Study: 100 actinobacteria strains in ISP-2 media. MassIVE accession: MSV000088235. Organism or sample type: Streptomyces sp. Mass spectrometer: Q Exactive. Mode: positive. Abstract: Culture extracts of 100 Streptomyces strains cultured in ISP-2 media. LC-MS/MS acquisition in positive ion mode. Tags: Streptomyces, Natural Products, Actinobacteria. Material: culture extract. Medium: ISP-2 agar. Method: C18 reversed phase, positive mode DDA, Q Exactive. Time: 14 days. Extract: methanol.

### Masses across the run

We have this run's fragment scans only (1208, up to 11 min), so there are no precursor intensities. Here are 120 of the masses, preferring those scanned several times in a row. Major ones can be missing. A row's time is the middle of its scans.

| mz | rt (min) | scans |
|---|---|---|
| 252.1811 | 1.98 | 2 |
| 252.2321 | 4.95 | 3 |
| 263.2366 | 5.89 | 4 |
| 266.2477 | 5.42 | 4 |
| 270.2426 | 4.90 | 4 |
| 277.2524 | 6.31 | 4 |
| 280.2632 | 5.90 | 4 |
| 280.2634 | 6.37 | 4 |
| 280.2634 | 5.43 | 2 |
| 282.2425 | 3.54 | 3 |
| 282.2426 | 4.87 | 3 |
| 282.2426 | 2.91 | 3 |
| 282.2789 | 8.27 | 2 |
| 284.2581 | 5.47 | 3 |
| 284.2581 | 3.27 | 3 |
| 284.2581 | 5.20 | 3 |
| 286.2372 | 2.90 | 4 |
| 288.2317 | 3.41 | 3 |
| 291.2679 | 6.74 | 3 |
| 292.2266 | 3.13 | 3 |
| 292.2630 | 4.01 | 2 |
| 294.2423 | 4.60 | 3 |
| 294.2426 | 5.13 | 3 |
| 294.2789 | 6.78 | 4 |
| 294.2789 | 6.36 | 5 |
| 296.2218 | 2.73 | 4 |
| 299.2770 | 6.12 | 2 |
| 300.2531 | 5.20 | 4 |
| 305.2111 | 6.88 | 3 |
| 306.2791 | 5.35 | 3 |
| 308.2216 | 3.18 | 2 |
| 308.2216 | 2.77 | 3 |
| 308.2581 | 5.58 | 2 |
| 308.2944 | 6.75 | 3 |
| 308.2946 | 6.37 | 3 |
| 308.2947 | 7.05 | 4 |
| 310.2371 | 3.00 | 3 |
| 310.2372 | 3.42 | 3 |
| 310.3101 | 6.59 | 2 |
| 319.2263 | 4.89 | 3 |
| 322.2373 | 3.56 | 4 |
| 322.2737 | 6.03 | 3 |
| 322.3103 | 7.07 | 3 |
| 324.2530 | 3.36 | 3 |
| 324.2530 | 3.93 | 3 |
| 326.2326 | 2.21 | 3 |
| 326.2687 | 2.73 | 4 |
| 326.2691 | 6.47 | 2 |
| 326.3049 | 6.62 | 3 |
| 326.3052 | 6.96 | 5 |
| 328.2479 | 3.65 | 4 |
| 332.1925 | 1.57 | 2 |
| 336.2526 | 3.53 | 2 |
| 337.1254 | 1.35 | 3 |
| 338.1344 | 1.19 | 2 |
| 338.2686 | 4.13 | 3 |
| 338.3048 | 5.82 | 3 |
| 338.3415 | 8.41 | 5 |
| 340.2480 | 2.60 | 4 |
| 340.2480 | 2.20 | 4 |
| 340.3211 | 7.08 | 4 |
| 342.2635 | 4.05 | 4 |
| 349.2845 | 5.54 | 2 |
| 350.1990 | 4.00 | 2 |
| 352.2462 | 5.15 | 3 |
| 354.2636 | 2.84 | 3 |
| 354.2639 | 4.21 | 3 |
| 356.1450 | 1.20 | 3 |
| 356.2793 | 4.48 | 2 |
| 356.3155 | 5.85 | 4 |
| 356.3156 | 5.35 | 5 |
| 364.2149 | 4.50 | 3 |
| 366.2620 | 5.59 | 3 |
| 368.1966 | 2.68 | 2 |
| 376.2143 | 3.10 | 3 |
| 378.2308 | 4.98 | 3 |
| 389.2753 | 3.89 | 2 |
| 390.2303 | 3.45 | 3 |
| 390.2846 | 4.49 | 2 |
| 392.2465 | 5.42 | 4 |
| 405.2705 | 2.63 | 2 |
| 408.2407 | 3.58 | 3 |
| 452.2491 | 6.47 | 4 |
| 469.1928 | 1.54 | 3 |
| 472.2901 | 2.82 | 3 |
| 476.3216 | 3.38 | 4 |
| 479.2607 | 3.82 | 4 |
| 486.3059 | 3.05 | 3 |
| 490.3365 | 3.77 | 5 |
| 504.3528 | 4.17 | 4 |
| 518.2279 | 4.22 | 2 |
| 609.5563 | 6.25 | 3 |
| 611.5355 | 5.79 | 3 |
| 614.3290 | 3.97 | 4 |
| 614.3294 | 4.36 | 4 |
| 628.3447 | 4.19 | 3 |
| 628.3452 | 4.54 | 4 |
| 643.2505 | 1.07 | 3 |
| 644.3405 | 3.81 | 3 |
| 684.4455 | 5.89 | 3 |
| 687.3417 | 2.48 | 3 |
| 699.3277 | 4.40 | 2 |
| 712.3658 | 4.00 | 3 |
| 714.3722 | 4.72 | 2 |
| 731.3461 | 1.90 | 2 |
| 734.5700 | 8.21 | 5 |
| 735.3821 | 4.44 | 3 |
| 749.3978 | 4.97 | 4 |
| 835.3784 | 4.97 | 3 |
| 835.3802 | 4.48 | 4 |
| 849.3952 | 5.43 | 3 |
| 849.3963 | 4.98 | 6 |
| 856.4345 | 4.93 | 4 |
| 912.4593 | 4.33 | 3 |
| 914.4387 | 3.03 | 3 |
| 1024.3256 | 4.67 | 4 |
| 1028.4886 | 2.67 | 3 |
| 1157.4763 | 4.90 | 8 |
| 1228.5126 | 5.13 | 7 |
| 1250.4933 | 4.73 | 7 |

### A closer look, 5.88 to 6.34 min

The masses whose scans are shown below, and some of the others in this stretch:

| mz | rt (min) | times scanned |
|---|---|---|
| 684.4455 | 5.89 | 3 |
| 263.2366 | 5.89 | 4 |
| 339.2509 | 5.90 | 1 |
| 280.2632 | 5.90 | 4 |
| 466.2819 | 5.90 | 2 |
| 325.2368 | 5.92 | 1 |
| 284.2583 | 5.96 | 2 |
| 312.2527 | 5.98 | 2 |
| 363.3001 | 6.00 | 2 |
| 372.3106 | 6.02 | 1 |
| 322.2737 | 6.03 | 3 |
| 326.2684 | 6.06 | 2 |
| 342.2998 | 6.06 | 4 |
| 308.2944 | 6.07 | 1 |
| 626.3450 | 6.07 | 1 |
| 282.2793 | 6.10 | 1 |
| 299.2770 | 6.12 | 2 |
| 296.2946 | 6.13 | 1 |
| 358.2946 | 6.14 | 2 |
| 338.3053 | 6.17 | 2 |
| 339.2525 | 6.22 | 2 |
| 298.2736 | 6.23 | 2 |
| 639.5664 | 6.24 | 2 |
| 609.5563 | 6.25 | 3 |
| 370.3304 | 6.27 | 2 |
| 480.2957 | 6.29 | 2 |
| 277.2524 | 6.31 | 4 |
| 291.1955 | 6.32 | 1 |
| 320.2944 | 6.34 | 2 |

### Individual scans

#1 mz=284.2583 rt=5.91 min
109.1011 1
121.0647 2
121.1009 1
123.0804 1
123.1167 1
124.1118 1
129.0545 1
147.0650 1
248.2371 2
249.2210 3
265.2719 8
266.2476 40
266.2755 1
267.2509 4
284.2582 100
The ion is C17H34NO2+.
Assigned peaks: 284.2582: C17H34NO2+ precursor | 266.2476: C17H32NO+ | 249.2210: C17H29O+ | 248.2371: C17H30N+

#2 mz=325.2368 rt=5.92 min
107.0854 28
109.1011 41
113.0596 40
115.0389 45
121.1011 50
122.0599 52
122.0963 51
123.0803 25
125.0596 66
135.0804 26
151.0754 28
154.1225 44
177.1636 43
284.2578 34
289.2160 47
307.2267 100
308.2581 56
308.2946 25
The ion is C19H33O4+.
Assigned peaks: 307.2267: C19H31O3+ | 289.2160: C19H29O2+ | 177.1636: C13H21+ | 151.0754: C9H11O2+ | 135.0804: C9H11O+ | 125.0596: C7H9O2+ | 123.0803: C8H11O+ | 121.1011: C9H13+ | 115.0389: C5H7O3+ | 113.0596: C6H9O2+ | 109.1011: C8H13+ | 107.0854: C8H11+

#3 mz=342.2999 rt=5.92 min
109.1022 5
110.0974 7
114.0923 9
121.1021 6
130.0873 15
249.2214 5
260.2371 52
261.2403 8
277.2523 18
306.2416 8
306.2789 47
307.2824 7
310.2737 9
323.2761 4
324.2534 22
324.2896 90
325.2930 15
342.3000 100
Likely formula C20H39NO3 ([M+H]+, ion C20H40NO3+).
Assigned peaks: 342.3000: C20H40NO3+ precursor | 324.2896: C20H38NO2+ | 310.2737: C19H36NO2+ | 306.2789: C20H36NO+ | 277.2523: C19H33O+ | 260.2371: C18H30N+ | 249.2214: C17H29O+ | 121.1021: C9H13+ | 114.0923: C6H12NO+ | 110.0974: C7H12N+ | 109.1022: C8H13+

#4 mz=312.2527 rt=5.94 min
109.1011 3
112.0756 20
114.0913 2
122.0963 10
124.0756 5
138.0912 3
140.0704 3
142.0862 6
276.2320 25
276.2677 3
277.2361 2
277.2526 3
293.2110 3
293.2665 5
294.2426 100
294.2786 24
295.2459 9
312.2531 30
Likely formula C18H33NO3 ([M+H]+, ion C18H34NO3+).
Assigned peaks: 312.2531: C18H34NO3+ precursor | 294.2426: C18H32NO2+ | 276.2320: C18H30NO+ | 142.0862: C7H12NO2+ | 124.0756: C7H10NO+ | 122.0963: C8H12N+ | 112.0756: C6H10NO+

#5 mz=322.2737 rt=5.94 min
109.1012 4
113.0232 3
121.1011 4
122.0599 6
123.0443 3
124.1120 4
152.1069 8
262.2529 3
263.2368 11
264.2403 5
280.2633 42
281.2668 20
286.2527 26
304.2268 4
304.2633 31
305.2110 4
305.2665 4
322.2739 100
The ion is C20H36NO2+.
Assigned peaks: 322.2739: C20H36NO2+ precursor | 304.2633: C20H34NO+ | 286.2527: C20H32N+ | 280.2633: C18H34NO+ | 263.2368: C18H31O+ | 262.2529: C18H32N+ | 152.1069: C9H14NO+ | 124.1120: C8H14N+ | 123.0443: C7H7O2+ | 122.0599: C7H8NO+ | 121.1011: C9H13+ | 109.1012: C8H13+

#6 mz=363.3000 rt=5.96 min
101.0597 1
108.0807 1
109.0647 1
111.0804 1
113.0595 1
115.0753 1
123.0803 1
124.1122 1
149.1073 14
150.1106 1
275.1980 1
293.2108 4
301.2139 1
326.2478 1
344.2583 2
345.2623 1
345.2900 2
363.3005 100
Tentative composition C22H39N2O2+.
Assigned peaks: 363.3005: C22H39N2O2+ precursor | 345.2900: C22H37N2O+ | 149.1073: C9H13N2+ | 124.1122: C8H14N+ | 123.0803: C8H11O+ | 115.0753: C6H11O2+ | 113.0595: C6H9O2+ | 111.0804: C7H11O+ | 109.0647: C7H9O+ | 108.0807: C7H10N+ | 101.0597: C5H9O2+

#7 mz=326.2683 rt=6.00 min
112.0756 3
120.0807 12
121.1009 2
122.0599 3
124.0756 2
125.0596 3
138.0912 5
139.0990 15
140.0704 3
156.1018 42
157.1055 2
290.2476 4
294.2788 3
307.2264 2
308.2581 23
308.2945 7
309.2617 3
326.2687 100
Likely formula C19H35NO3 ([M+H]+, ion C19H36NO3+).
Assigned peaks: 326.2687: C19H36NO3+ precursor | 308.2581: C19H34NO2+ | 290.2476: C19H32NO+ | 156.1018: C8H14NO2+ | 140.0704: C7H10NO2+ | 138.0912: C8H12NO+ | 125.0596: C7H9O2+ | 124.0756: C7H10NO+ | 122.0599: C7H8NO+ | 120.0807: C8H10N+ | 112.0756: C6H10NO+

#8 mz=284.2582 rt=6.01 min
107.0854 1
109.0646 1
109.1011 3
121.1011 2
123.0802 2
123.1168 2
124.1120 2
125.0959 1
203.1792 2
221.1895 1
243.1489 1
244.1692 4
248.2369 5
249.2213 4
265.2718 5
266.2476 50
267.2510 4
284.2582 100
Likely formula C17H33NO2 ([M+H]+, ion C17H34NO2+).
Assigned peaks: 284.2582: C17H34NO2+ precursor | 266.2476: C17H32NO+ | 249.2213: C17H29O+ | 248.2369: C17H30N+ | 123.1168: C9H15+ | 121.1011: C9H13+ | 109.1011: C8H13+

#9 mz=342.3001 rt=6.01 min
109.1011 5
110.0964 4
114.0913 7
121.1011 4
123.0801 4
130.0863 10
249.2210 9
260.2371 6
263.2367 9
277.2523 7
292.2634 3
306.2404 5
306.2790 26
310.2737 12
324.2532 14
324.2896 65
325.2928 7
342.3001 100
Likely formula C20H39NO3 ([M+H]+, ion C20H40NO3+).
Assigned peaks: 342.3001: C20H40NO3+ precursor | 324.2896: C20H38NO2+ | 310.2737: C19H36NO2+ | 306.2790: C20H36NO+ | 292.2634: C19H34NO+ | 277.2523: C19H33O+ | 263.2367: C18H31O+ | 260.2371: C18H30N+ | 249.2210: C17H29O+ | 130.0863: C6H12NO2+ | 123.0801: C8H11O+ | 121.1011: C9H13+ | 114.0913: C6H12NO+ | 110.0964: C7H12N+ | 109.1011: C8H13+

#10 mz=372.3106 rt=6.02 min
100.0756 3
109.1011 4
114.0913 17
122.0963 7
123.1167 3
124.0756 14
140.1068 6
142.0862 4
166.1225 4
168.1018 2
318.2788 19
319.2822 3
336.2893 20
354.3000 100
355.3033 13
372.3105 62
The ion is C21H42NO4+.
Assigned peaks: 372.3105: C21H42NO4+ precursor | 354.3000: C21H40NO3+ | 336.2893: C21H38NO2+ | 318.2788: C21H36NO+ | 140.1068: C8H14NO+ | 124.0756: C7H10NO+ | 122.0963: C8H12N+ | 114.0913: C6H12NO+

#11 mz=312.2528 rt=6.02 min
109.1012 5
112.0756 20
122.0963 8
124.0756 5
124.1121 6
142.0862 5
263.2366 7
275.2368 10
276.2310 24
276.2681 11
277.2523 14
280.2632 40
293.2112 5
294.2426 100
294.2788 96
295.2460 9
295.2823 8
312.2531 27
Likely formula C18H33NO3 ([M+H]+, ion C18H34NO3+).

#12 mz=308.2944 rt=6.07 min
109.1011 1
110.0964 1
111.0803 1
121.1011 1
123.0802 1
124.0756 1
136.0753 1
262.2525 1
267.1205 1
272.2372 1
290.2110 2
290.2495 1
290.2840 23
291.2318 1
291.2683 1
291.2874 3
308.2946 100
The ion is C20H38NO+.
Assigned peaks: 308.2946: C20H38NO+ precursor | 290.2840: C20H36N+ | 262.2525: C18H32N+ | 111.0803: C7H11O+ | 110.0964: C7H12N+

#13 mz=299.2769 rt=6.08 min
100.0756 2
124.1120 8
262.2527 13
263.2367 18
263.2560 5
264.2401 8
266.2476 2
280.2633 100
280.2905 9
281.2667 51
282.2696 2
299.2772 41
Precursor loses H2O to 281.2667.

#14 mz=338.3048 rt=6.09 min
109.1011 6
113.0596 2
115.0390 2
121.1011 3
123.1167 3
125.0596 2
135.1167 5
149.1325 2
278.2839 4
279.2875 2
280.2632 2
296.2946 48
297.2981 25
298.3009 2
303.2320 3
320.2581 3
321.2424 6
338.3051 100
The ion is C21H40NO2+.
Assigned peaks: 338.3051: C21H40NO2+ precursor | 296.2946: C19H38NO+ | 280.2632: C18H34NO+ | 278.2839: C19H36N+ | 149.1325: C11H17+ | 135.1167: C10H15+ | 125.0596: C7H9O2+ | 123.1167: C9H15+ | 121.1011: C9H13+ | 109.1011: C8H13+

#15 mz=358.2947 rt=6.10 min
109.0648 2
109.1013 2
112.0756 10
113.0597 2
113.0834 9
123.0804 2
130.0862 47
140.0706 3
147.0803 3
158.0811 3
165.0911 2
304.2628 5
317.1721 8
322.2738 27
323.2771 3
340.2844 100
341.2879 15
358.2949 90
The ion is C20H40NO4+.
Assigned peaks: 358.2949: C20H40NO4+ precursor | 340.2844: C20H38NO3+ | 322.2738: C20H36NO2+ | 304.2628: C20H34NO+ | 130.0862: C6H12NO2+ | 112.0756: C6H10NO+

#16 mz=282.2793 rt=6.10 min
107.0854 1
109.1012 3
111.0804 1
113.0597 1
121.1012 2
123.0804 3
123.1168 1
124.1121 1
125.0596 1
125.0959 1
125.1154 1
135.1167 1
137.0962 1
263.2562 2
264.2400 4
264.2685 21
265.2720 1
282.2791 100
The ion is C18H36NO+.
Assigned peaks: 282.2791: C18H36NO+ precursor | 264.2685: C18H34N+ | 137.0962: C9H13O+ | 135.1167: C10H15+ | 125.0959: C8H13O+ | 124.1121: C8H14N+ | 123.1168: C9H15+ | 123.0804: C8H11O+ | 121.1012: C9H13+ | 111.0804: C7H11O+ | 109.1012: C8H13+ | 107.0854: C8H11+

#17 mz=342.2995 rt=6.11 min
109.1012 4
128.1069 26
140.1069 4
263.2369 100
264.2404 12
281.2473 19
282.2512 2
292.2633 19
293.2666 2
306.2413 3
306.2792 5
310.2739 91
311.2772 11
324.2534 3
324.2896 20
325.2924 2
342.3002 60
Likely formula C20H39NO3 ([M+H]+, ion C20H40NO3+).
Assigned peaks: 342.3002: C20H40NO3+ precursor | 324.2896: C20H38NO2+ | 310.2739: C19H36NO2+ | 306.2792: C20H36NO+ | 292.2633: C19H34NO+ | 281.2473: C18H33O2+ | 263.2369: C18H31O+ | 140.1069: C8H14NO+ | 128.1069: C7H14NO+ | 109.1012: C8H13+

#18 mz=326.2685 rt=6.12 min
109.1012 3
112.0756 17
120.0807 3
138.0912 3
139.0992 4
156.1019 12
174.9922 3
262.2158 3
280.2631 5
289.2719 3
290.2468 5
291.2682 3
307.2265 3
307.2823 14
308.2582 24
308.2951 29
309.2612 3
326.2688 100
Likely formula C19H35NO3 ([M+H]+, ion C19H36NO3+).
Assigned peaks: 326.2688: C19H36NO3+ precursor | 308.2582: C19H34NO2+ | 290.2468: C19H32NO+ | 280.2631: C18H34NO+ | 262.2158: C17H28NO+ | 156.1019: C8H14NO2+ | 138.0912: C8H12NO+ | 120.0807: C8H10N+ | 112.0756: C6H10NO+ | 109.1012: C8H13+

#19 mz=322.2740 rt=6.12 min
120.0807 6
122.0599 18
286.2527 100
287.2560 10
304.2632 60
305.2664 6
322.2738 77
The ion is C20H36NO2+.
Assigned peaks: 322.2738: C20H36NO2+ precursor | 304.2632: C20H34NO+ | 286.2527: C20H32N+ | 122.0599: C7H8NO+ | 120.0807: C8H10N+

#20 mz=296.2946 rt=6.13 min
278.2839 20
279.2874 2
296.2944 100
The ion is C19H38NO+.
Assigned peaks: 296.2944: C19H38NO+ precursor | 278.2839: C19H36N+

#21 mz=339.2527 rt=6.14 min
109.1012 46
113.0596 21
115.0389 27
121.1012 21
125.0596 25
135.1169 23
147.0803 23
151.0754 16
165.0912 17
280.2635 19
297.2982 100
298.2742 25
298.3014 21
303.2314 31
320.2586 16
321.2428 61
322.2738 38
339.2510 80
The ion is C20H35O4+.
Assigned peaks: 339.2510: C20H35O4+ precursor | 321.2428: C20H33O3+ | 303.2314: C20H31O2+ | 165.0912: C10H13O2+ | 151.0754: C9H11O2+ | 147.0803: C10H11O+ | 135.1169: C10H15+ | 125.0596: C7H9O2+ | 121.1012: C9H13+ | 115.0389: C5H7O3+ | 113.0596: C6H9O2+ | 109.1012: C8H13+

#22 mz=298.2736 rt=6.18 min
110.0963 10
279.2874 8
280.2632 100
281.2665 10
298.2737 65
The ion is C18H36NO2+.
Assigned peaks: 298.2737: C18H36NO2+ precursor | 280.2632: C18H34NO+ | 110.0963: C7H12N+

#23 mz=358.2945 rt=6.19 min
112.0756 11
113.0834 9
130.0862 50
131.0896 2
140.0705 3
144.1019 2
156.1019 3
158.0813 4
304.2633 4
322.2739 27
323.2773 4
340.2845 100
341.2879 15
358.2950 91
The ion is C20H40NO4+.
Assigned peaks: 358.2950: C20H40NO4+ precursor | 340.2845: C20H38NO3+ | 322.2739: C20H36NO2+ | 130.0862: C6H12NO2+ | 112.0756: C6H10NO+

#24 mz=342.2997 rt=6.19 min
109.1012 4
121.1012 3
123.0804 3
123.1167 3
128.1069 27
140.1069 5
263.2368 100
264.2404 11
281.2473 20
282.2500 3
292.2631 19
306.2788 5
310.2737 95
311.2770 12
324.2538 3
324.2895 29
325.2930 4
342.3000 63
Likely formula C20H39NO3 ([M+H]+, ion C20H40NO3+).
Assigned peaks: 342.3000: C20H40NO3+ precursor | 324.2895: C20H38NO2+ | 310.2737: C19H36NO2+ | 306.2788: C20H36NO+ | 292.2631: C19H34NO+ | 281.2473: C18H33O2+ | 263.2368: C18H31O+ | 140.1069: C8H14NO+ | 128.1069: C7H14NO+

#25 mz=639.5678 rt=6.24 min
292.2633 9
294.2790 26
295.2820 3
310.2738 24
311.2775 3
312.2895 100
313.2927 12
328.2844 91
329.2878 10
Formula candidates: C38H75N2O5+, score 0.69. Under C38H75N2O5+: peaks explained: 328.2844 C19H38NO3+, 312.2895 C19H38NO2+, 310.2738 C19H36NO2+, 294.2790 C19H36NO+, 292.2633 C19H34NO+.

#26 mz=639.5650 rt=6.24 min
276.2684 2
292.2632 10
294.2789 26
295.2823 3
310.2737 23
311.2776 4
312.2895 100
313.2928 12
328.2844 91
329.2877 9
Formula candidates: C38H75N2O5+, score 0.39.

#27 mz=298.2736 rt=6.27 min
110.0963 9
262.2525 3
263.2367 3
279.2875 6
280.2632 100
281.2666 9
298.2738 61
The ion is C18H36NO2+.
Assigned peaks: 298.2738: C18H36NO2+ precursor | 280.2632: C18H34NO+ | 110.0963: C7H12N+

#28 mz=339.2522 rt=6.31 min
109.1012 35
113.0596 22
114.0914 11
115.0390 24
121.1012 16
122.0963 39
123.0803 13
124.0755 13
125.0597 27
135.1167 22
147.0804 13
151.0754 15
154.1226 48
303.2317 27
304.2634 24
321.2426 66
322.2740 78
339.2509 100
Tentative composition C20H35O4+.
Assigned peaks: 339.2509: C20H35O4+ precursor | 321.2426: C20H33O3+ | 303.2317: C20H31O2+ | 151.0754: C9H11O2+ | 147.0804: C10H11O+ | 135.1167: C10H15+ | 125.0597: C7H9O2+ | 123.0803: C8H11O+ | 121.1012: C9H13+ | 115.0390: C5H7O3+ | 113.0596: C6H9O2+ | 109.1012: C8H13+

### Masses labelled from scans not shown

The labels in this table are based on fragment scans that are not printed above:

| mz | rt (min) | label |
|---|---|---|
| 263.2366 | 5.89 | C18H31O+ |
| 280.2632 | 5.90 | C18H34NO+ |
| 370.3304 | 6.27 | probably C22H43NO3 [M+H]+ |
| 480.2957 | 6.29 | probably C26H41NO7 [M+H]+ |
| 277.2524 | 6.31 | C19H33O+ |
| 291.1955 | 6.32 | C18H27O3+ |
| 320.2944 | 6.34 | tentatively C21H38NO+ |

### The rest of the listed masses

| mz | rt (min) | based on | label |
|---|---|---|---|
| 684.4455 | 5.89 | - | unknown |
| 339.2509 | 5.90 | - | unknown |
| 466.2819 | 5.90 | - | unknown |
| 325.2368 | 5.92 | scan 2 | C19H33O4+ |
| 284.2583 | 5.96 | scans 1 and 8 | probably C17H33NO2 [M+H]+ |
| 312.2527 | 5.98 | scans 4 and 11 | probably C18H33NO3 [M+H]+ |
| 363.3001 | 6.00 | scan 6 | tentatively C22H39N2O2+ |
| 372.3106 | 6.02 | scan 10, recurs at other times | C21H42NO4+ (perhaps background, or a peak's tail) |
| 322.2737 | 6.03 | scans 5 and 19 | C20H36NO2+ |
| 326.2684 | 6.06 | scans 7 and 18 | probably C19H35NO3 [M+H]+ |
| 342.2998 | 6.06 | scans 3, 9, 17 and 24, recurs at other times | probably C20H39NO3 [M+H]+ (perhaps background, or a peak's tail) |
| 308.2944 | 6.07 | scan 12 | C20H38NO+ |
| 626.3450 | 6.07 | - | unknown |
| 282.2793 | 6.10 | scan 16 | C18H36NO+ |
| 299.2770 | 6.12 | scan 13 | unknown |
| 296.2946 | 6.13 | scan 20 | C19H38NO+ |
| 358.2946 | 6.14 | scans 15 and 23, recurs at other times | C20H40NO4+ (perhaps background, or a peak's tail) |
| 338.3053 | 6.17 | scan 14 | C21H40NO2+ |
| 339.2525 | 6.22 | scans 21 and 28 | C20H35O4+ |
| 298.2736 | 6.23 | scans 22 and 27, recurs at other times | C18H36NO2+ (perhaps background, or a peak's tail) |
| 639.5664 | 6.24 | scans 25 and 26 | unknown |
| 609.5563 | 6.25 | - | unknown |